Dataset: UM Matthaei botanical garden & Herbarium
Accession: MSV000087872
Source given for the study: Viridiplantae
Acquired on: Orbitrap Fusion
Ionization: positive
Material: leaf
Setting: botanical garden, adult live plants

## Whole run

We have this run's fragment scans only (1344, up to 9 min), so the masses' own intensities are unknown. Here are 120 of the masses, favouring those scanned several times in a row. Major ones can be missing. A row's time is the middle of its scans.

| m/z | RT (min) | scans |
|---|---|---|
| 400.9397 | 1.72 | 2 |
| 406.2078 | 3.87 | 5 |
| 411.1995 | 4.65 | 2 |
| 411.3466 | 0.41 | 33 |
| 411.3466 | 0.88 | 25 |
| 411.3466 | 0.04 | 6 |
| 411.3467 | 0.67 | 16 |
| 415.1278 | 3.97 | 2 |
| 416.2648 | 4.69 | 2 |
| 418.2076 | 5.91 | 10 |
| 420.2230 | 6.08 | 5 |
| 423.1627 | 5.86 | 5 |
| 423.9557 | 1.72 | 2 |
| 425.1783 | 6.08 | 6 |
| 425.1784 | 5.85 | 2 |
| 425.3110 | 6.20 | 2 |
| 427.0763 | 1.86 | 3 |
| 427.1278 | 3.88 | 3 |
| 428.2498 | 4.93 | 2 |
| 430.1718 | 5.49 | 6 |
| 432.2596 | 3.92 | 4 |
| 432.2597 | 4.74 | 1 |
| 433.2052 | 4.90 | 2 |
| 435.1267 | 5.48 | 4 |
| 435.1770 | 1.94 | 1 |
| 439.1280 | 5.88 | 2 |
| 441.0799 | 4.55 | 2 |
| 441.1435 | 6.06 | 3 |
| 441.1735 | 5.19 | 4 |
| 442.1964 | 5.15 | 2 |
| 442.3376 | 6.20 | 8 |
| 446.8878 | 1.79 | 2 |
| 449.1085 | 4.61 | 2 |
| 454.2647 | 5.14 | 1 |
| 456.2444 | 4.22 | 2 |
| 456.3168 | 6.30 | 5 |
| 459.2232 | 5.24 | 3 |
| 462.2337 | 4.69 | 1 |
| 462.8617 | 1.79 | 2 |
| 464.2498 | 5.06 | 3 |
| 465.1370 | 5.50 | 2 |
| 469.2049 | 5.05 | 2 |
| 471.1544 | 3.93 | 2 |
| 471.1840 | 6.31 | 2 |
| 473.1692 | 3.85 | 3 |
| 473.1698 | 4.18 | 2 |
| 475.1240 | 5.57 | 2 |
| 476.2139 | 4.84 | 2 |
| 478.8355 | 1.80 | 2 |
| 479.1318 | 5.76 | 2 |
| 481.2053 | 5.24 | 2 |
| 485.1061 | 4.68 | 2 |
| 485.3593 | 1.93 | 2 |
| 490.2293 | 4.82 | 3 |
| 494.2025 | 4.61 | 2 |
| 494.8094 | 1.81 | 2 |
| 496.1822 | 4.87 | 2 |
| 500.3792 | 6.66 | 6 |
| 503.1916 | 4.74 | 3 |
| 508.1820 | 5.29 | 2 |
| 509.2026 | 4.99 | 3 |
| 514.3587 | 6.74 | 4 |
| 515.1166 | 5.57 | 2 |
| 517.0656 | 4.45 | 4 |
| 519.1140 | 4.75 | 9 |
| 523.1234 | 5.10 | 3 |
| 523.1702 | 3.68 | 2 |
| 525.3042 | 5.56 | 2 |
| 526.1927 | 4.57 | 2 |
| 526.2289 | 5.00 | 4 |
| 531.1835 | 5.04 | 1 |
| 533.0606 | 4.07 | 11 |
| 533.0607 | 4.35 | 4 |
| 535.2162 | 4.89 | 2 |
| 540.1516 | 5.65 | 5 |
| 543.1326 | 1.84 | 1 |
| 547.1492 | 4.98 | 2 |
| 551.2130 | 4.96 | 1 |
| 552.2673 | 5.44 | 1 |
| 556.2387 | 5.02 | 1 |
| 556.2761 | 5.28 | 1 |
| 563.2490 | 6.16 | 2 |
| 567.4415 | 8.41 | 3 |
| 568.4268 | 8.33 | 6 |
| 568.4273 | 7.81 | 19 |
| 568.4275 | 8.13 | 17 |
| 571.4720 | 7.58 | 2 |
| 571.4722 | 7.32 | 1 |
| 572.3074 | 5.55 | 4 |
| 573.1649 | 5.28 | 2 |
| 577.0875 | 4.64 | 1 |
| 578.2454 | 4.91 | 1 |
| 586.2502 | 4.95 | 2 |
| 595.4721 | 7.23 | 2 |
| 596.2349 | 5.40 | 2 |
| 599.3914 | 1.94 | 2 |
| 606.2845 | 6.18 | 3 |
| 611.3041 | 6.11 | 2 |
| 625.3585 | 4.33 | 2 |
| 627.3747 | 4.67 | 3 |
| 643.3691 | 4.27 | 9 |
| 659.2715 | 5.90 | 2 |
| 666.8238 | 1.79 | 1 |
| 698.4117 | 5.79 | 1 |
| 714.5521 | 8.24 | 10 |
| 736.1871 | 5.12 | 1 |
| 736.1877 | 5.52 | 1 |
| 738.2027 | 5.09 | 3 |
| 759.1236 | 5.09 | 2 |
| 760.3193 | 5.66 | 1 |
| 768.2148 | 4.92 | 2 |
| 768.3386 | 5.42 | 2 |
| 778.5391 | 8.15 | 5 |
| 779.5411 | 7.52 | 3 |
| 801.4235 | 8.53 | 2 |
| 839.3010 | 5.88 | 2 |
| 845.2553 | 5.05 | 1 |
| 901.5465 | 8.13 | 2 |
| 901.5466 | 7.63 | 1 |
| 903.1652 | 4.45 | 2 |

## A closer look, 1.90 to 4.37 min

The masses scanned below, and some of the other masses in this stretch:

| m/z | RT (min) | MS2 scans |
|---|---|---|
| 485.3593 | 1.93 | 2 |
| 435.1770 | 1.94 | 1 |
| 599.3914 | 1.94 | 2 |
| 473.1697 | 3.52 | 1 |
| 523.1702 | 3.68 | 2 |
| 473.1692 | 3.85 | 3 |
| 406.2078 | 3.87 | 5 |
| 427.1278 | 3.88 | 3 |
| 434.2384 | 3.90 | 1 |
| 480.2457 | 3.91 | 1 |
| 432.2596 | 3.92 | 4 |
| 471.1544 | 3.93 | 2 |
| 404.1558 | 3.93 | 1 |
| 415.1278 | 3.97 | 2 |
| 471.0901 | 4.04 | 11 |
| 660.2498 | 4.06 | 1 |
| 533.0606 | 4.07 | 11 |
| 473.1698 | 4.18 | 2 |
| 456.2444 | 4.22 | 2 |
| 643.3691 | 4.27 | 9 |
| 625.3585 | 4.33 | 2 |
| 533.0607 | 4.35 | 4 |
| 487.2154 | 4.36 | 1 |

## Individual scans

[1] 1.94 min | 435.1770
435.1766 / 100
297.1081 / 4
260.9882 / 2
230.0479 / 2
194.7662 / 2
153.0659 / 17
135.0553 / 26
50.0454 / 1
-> Ion formula probably C21H27N2O8+. This ion alone may not settle the call.
Assigned peaks:
- 435.1766 = precursor
- 297.1081 = C13H17N2O6+
- 153.0659 = C7H9N2O2+
- 135.0553 = C7H7N2O+

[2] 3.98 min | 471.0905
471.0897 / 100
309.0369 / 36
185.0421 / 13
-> Ion C21H20NaO11+, likely [M+Na]+ of C21H20O11; structure open.
Assigned peaks:
- 471.0897 = precursor
- 309.0369 = C15H10NaO6+
- 185.0421 = C6H10NaO5+
Structure candidates for C21H20O11 [M+Na]+, most likely first:
- Maritimetin-6-O-glucoside, O=C1C(=Cc2ccc(O)c(O)c2)Oc2c1ccc(OC1OC(CO)C(O)C(O)C1O)c2O (35%)
- O=C1C(=Cc2ccc(O)c(O)c2)Oc2cc(O)cc(OC3OC(CO)C(O)C(O)C3O)c21 (8%)
- kaempferol 3-O-glucofuranoside, O=c1c(OC2OC(C(O)CO)C(O)C2O)c(-c2ccc(O)cc2)oc2cc(O)cc(O)c12 (4%)
- not listed (53%)

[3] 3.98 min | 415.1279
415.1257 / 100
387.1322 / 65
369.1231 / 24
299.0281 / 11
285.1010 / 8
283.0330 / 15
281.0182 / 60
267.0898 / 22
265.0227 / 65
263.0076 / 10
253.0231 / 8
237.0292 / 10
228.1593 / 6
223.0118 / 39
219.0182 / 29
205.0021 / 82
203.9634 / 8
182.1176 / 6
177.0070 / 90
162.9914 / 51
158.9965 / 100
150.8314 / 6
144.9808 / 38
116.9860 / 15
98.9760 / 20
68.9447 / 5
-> Reads as metal adduct ion.

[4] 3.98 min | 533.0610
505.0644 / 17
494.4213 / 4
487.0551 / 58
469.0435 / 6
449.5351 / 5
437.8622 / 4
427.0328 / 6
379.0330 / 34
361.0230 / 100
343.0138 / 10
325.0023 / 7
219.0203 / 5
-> Tentative formulas, best first: C14H22NaO20+ 0.10; C20H21O15S+ 0.08. Losses from the precursor: CH2O2 to 487.0551.

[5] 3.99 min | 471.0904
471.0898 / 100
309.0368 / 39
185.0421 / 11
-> Ion C21H20NaO11+, likely [M+Na]+ of C21H20O11; structure open.
Assigned peaks:
- 471.0898 = precursor
- 309.0368 = C15H10NaO6+
- 185.0421 = C6H10NaO5+
Structure candidates for C21H20O11 [M+Na]+, most likely first:
- Maritimetin-6-O-glucoside, O=C1C(=Cc2ccc(O)c(O)c2)Oc2c1ccc(OC1OC(CO)C(O)C(O)C1O)c2O (38%)
- O=C1C(=Cc2ccc(O)c(O)c2)Oc2cc(O)cc(OC3OC(CO)C(O)C(O)C3O)c21 (10%)
- kaempferol 3-O-glucofuranoside, O=c1c(OC2OC(C(O)CO)C(O)C2O)c(-c2ccc(O)cc2)oc2cc(O)cc(O)c12 (3%)
- not listed (49%)

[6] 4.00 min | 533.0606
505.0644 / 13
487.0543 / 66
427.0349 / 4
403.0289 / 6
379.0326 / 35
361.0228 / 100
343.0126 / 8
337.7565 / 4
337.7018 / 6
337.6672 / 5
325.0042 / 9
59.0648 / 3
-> Tentative formulas, best first: C14H22NaO20+ 0.70; C20H21O15S+ 0.15. If right, neutral C14H22O20, [M+Na]+. Under C14H22NaO20+: fragments: 505.0644 C13H22NaO19+, 487.0543 C13H20NaO18+, 325.0042 C9H9O13+. Losses from the precursor: CH2O2 to 487.0543.

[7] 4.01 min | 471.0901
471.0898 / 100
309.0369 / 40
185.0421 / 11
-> Ion C21H20NaO11+, likely [M+Na]+ of C21H20O11; structure open.
Assigned peaks:
- 471.0898 = precursor
- 309.0369 = C15H10NaO6+
- 185.0421 = C6H10NaO5+
Structure candidates for C21H20O11 [M+Na]+, most likely first:
- Maritimetin-6-O-glucoside, O=C1C(=Cc2ccc(O)c(O)c2)Oc2c1ccc(OC1OC(CO)C(O)C(O)C1O)c2O (13%)
- not listed (87%)

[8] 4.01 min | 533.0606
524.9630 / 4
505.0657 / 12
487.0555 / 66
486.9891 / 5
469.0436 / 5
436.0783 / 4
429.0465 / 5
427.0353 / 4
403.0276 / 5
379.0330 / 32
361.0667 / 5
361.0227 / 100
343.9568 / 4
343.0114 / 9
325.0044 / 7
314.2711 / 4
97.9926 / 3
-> Losses from the precursor: CO to 505.0657, CH2O2 to 487.0555.

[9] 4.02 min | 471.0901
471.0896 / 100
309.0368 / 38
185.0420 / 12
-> Ion C21H20NaO11+, likely [M+Na]+ of C21H20O11; structure open.
Assigned peaks:
- 471.0896 = precursor
- 309.0368 = C15H10NaO6+
- 185.0420 = C6H10NaO5+
Structure candidates for C21H20O11 [M+Na]+, most likely first:
- Maritimetin-6-O-glucoside, O=C1C(=Cc2ccc(O)c(O)c2)Oc2c1ccc(OC1OC(CO)C(O)C(O)C1O)c2O (38%)
- kaempferol 3-O-glucofuranoside, O=c1c(OC2OC(C(O)CO)C(O)C2O)c(-c2ccc(O)cc2)oc2cc(O)cc(O)c12 (5%)
- not listed (57%)

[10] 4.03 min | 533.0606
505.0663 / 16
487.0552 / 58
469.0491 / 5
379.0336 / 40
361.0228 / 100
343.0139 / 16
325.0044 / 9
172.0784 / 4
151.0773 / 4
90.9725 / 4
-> Losses from the precursor: CO to 505.0663, CH2O2 to 487.0552.

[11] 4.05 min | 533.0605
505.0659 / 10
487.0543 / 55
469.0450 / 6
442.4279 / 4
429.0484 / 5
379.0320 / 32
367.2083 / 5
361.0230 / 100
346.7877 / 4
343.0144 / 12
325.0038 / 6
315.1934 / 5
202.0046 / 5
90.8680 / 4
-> Losses from the precursor: CO to 505.0659, CH2O2 to 487.0543.

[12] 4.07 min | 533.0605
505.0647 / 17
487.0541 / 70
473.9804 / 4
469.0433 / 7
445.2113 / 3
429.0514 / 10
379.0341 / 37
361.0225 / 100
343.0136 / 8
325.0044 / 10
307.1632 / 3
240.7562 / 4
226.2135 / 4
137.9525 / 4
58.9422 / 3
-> Tentative formulas, best first: C14H22NaO20+ 0.65. If right, neutral C14H22O20, [M+Na]+. Under C14H22NaO20+: assigned ions: 505.0647 C13H22NaO19+, 487.0541 C13H20NaO18+, 469.0433 C13H18NaO17+, 429.0514 C13H17O16+, 343.0136 C9H11O14+, 325.0044 C9H9O13+. Losses from the precursor: CO to 505.0647, CH2O2 to 487.0541.

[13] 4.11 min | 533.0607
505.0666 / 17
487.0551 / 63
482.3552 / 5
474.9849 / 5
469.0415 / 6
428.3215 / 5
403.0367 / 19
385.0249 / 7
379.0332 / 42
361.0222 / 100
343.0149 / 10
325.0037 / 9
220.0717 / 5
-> Losses from the precursor: CO to 505.0666, CH2O2 to 487.0551.

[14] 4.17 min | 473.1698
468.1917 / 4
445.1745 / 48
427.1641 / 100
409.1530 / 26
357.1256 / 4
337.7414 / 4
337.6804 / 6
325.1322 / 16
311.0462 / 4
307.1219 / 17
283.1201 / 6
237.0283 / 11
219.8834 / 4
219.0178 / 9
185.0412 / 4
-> Losses from the precursor: CO to 445.1745, CH2O2 to 427.1641, CH2O2 + H2O to 409.1530.

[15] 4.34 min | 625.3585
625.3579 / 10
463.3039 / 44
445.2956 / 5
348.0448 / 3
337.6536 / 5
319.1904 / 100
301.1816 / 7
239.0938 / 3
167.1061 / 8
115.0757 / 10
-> Ion C33H53O11+, likely [M+H]+ of C33H52O11; structure open. Class: Steroids and steroid derivatives.
Assigned peaks:
- 625.3579 = precursor
- 445.2956 = C27H41O5+
- 319.1904 = C19H27O4+
- 167.1061 = C10H15O2+
- 115.0757 = C6H11O2+

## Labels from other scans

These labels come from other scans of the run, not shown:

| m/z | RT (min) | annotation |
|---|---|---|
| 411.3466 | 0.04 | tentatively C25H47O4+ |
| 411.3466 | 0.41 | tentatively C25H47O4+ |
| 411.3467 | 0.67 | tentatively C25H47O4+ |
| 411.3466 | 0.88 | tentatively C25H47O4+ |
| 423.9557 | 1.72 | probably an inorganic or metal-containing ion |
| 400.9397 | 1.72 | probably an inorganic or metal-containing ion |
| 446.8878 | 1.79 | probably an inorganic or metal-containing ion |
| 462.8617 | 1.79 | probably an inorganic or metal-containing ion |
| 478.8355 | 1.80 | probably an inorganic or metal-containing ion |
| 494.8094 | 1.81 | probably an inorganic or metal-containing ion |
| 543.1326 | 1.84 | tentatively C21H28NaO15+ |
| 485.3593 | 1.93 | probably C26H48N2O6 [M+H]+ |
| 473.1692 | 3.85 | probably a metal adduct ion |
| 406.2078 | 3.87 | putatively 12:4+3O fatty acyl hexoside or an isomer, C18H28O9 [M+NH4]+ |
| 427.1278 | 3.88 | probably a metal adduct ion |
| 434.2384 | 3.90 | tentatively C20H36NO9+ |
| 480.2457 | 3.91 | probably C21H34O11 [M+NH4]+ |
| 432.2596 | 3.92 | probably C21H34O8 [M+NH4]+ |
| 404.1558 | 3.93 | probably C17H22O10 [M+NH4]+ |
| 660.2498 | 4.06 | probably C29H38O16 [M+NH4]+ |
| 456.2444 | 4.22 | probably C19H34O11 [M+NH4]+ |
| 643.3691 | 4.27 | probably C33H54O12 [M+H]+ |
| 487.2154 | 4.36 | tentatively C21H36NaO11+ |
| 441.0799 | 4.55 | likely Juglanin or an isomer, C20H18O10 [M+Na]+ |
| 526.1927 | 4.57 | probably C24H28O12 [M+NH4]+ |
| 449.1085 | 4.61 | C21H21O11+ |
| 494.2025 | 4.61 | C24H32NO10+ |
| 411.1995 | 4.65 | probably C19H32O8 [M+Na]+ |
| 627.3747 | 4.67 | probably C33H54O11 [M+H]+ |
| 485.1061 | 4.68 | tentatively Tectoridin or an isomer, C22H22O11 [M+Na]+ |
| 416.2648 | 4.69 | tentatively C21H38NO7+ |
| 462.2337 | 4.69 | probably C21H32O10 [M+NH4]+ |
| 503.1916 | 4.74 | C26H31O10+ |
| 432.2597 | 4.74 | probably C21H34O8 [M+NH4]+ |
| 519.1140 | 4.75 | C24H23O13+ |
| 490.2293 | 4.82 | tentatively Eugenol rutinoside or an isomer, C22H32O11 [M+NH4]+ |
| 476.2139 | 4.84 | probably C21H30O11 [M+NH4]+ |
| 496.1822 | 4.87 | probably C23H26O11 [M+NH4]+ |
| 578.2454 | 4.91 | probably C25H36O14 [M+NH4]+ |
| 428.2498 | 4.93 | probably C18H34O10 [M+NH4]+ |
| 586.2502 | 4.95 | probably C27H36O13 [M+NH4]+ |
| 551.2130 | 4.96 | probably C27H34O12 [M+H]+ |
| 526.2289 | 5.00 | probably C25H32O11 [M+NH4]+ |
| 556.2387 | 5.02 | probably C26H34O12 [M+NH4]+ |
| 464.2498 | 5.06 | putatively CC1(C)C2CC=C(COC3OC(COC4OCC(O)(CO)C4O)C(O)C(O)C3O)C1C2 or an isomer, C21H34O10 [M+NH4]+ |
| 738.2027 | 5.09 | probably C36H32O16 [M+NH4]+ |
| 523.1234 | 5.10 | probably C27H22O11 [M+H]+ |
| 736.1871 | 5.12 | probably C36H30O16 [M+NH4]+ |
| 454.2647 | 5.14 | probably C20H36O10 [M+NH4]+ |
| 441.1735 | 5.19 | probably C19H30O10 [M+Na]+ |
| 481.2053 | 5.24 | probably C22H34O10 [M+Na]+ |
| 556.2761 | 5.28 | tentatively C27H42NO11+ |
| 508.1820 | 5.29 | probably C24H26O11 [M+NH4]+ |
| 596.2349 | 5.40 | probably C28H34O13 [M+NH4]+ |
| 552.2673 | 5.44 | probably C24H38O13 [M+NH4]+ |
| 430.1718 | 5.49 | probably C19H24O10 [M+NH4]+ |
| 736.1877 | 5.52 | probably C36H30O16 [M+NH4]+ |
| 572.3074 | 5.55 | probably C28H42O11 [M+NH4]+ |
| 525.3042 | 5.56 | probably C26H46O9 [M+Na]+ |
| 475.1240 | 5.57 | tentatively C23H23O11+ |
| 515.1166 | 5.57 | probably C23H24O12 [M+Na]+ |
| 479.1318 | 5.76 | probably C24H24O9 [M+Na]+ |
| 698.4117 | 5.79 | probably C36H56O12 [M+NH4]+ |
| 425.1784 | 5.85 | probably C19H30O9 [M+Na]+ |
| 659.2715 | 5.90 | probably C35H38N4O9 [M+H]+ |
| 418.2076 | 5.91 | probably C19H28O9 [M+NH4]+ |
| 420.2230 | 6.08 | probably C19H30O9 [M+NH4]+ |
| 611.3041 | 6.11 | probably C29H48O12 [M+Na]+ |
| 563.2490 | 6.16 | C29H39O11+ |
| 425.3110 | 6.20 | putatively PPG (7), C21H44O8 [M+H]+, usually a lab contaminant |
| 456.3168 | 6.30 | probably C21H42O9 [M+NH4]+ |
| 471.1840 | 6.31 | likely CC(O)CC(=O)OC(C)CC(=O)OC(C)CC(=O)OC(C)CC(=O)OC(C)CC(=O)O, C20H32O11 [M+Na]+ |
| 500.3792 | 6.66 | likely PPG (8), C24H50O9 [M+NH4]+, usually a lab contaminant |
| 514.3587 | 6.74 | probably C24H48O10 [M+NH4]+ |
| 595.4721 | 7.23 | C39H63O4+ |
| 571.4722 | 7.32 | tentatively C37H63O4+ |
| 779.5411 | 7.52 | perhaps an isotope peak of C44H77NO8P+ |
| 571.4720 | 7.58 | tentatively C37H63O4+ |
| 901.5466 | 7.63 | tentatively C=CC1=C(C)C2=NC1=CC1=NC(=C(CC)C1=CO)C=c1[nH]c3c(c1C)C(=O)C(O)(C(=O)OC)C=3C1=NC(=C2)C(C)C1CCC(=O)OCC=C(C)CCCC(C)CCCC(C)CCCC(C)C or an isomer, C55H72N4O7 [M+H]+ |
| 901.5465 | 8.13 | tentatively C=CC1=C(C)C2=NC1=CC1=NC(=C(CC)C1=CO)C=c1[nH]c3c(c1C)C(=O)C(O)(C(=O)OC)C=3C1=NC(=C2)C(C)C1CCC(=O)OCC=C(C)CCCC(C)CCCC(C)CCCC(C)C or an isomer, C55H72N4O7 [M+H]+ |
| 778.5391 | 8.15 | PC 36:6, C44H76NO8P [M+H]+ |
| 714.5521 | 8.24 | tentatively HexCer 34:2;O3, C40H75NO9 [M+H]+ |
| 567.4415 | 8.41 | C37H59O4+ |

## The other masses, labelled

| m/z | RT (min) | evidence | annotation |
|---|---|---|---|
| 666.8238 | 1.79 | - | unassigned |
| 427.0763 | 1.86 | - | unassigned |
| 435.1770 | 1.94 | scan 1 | tentatively C21H27N2O8+ |
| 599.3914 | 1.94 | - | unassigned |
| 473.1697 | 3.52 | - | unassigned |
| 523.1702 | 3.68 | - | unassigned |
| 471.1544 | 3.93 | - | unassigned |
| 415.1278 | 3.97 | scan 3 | probably a metal adduct ion |
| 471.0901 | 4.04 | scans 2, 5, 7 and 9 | probably C21H20O11 [M+Na]+ |
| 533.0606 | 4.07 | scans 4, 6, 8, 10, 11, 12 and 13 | unassigned |
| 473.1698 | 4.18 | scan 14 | unassigned |
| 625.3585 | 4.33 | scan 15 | probably C33H52O11 [M+H]+ |
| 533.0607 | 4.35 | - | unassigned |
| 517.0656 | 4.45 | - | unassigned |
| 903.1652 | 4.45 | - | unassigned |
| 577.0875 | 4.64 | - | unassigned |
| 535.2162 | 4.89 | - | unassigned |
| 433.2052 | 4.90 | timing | probably [M+Na]+ of the molecule that gives 428.2498 (C18H34O10) |
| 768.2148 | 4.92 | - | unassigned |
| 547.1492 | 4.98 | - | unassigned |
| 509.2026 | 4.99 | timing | probably [M+H]+ of the molecule that gives 526.2289 (C25H32O11) |
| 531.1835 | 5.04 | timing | probably [M+Na]+ of the molecule that gives 526.2289 (C25H32O11) |
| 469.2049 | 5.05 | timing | probably [M+Na]+ of the molecule that gives 464.2498 (C21H34O10) |
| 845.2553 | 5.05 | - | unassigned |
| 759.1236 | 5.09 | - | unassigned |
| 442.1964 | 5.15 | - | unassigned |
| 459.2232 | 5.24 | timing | probably [M+H]+ of the molecule that gives 481.2053 (C22H34O10) |
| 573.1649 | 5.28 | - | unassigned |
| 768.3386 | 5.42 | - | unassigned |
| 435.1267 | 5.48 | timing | probably [M+Na]+ of the molecule that gives 430.1718 (C19H24O10) |
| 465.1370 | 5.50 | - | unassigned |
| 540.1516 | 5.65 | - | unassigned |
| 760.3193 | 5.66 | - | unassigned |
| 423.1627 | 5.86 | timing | probably [M+Na]+ of the molecule that gives 418.2076 (C19H28O9) |
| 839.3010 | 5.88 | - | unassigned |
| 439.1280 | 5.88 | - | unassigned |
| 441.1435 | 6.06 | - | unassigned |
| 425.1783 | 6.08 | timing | probably [M+Na]+ of the molecule that gives 420.2230 (C19H30O9) |
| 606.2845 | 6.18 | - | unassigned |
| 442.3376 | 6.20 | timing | probably [M+NH4]+ of the molecule that gives 425.3110 (putatively PPG (7)), usually a lab contaminant |
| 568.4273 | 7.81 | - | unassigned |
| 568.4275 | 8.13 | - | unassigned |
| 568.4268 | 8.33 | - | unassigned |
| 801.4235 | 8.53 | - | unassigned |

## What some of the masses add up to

- At 4.93 min, 2 masses probably come from one molecule, C18H34O10: 428.2498 [M+NH4]+ and 433.2052 [M+Na]+.
- At 5.00 min, 3 masses probably come from one molecule, C25H32O11: 526.2289 [M+NH4]+, 509.2026 [M+H]+ and 531.1835 [M+Na]+.
- At 5.06 min, 2 masses probably come from one molecule, putatively CC1(C)C2CC=C(COC3OC(COC4OCC(O)(CO)C4O)C(O)C(O)C3O)C1C2 or an isomer (C21H34O10): 464.2498 [M+NH4]+ and 469.2049 [M+Na]+.
- At 5.24 min, 2 masses probably come from one molecule, C22H34O10: 481.2053 [M+Na]+ and 459.2232 [M+H]+.
- At 5.49 min, 2 masses probably come from one molecule, C19H24O10: 430.1718 [M+NH4]+ and 435.1267 [M+Na]+.
- At 5.91 min, 2 masses probably come from one molecule, C19H28O9: 418.2076 [M+NH4]+ and 423.1627 [M+Na]+.
- At 6.08 min, 2 masses probably come from one molecule, C19H30O9: 420.2230 [M+NH4]+ and 425.1783 [M+Na]+.
- At 6.20 min, 2 masses probably come from one molecule, putatively PPG (7) (C21H44O8), usually a lab contaminant: 425.3110 [M+H]+ and 442.3376 [M+NH4]+.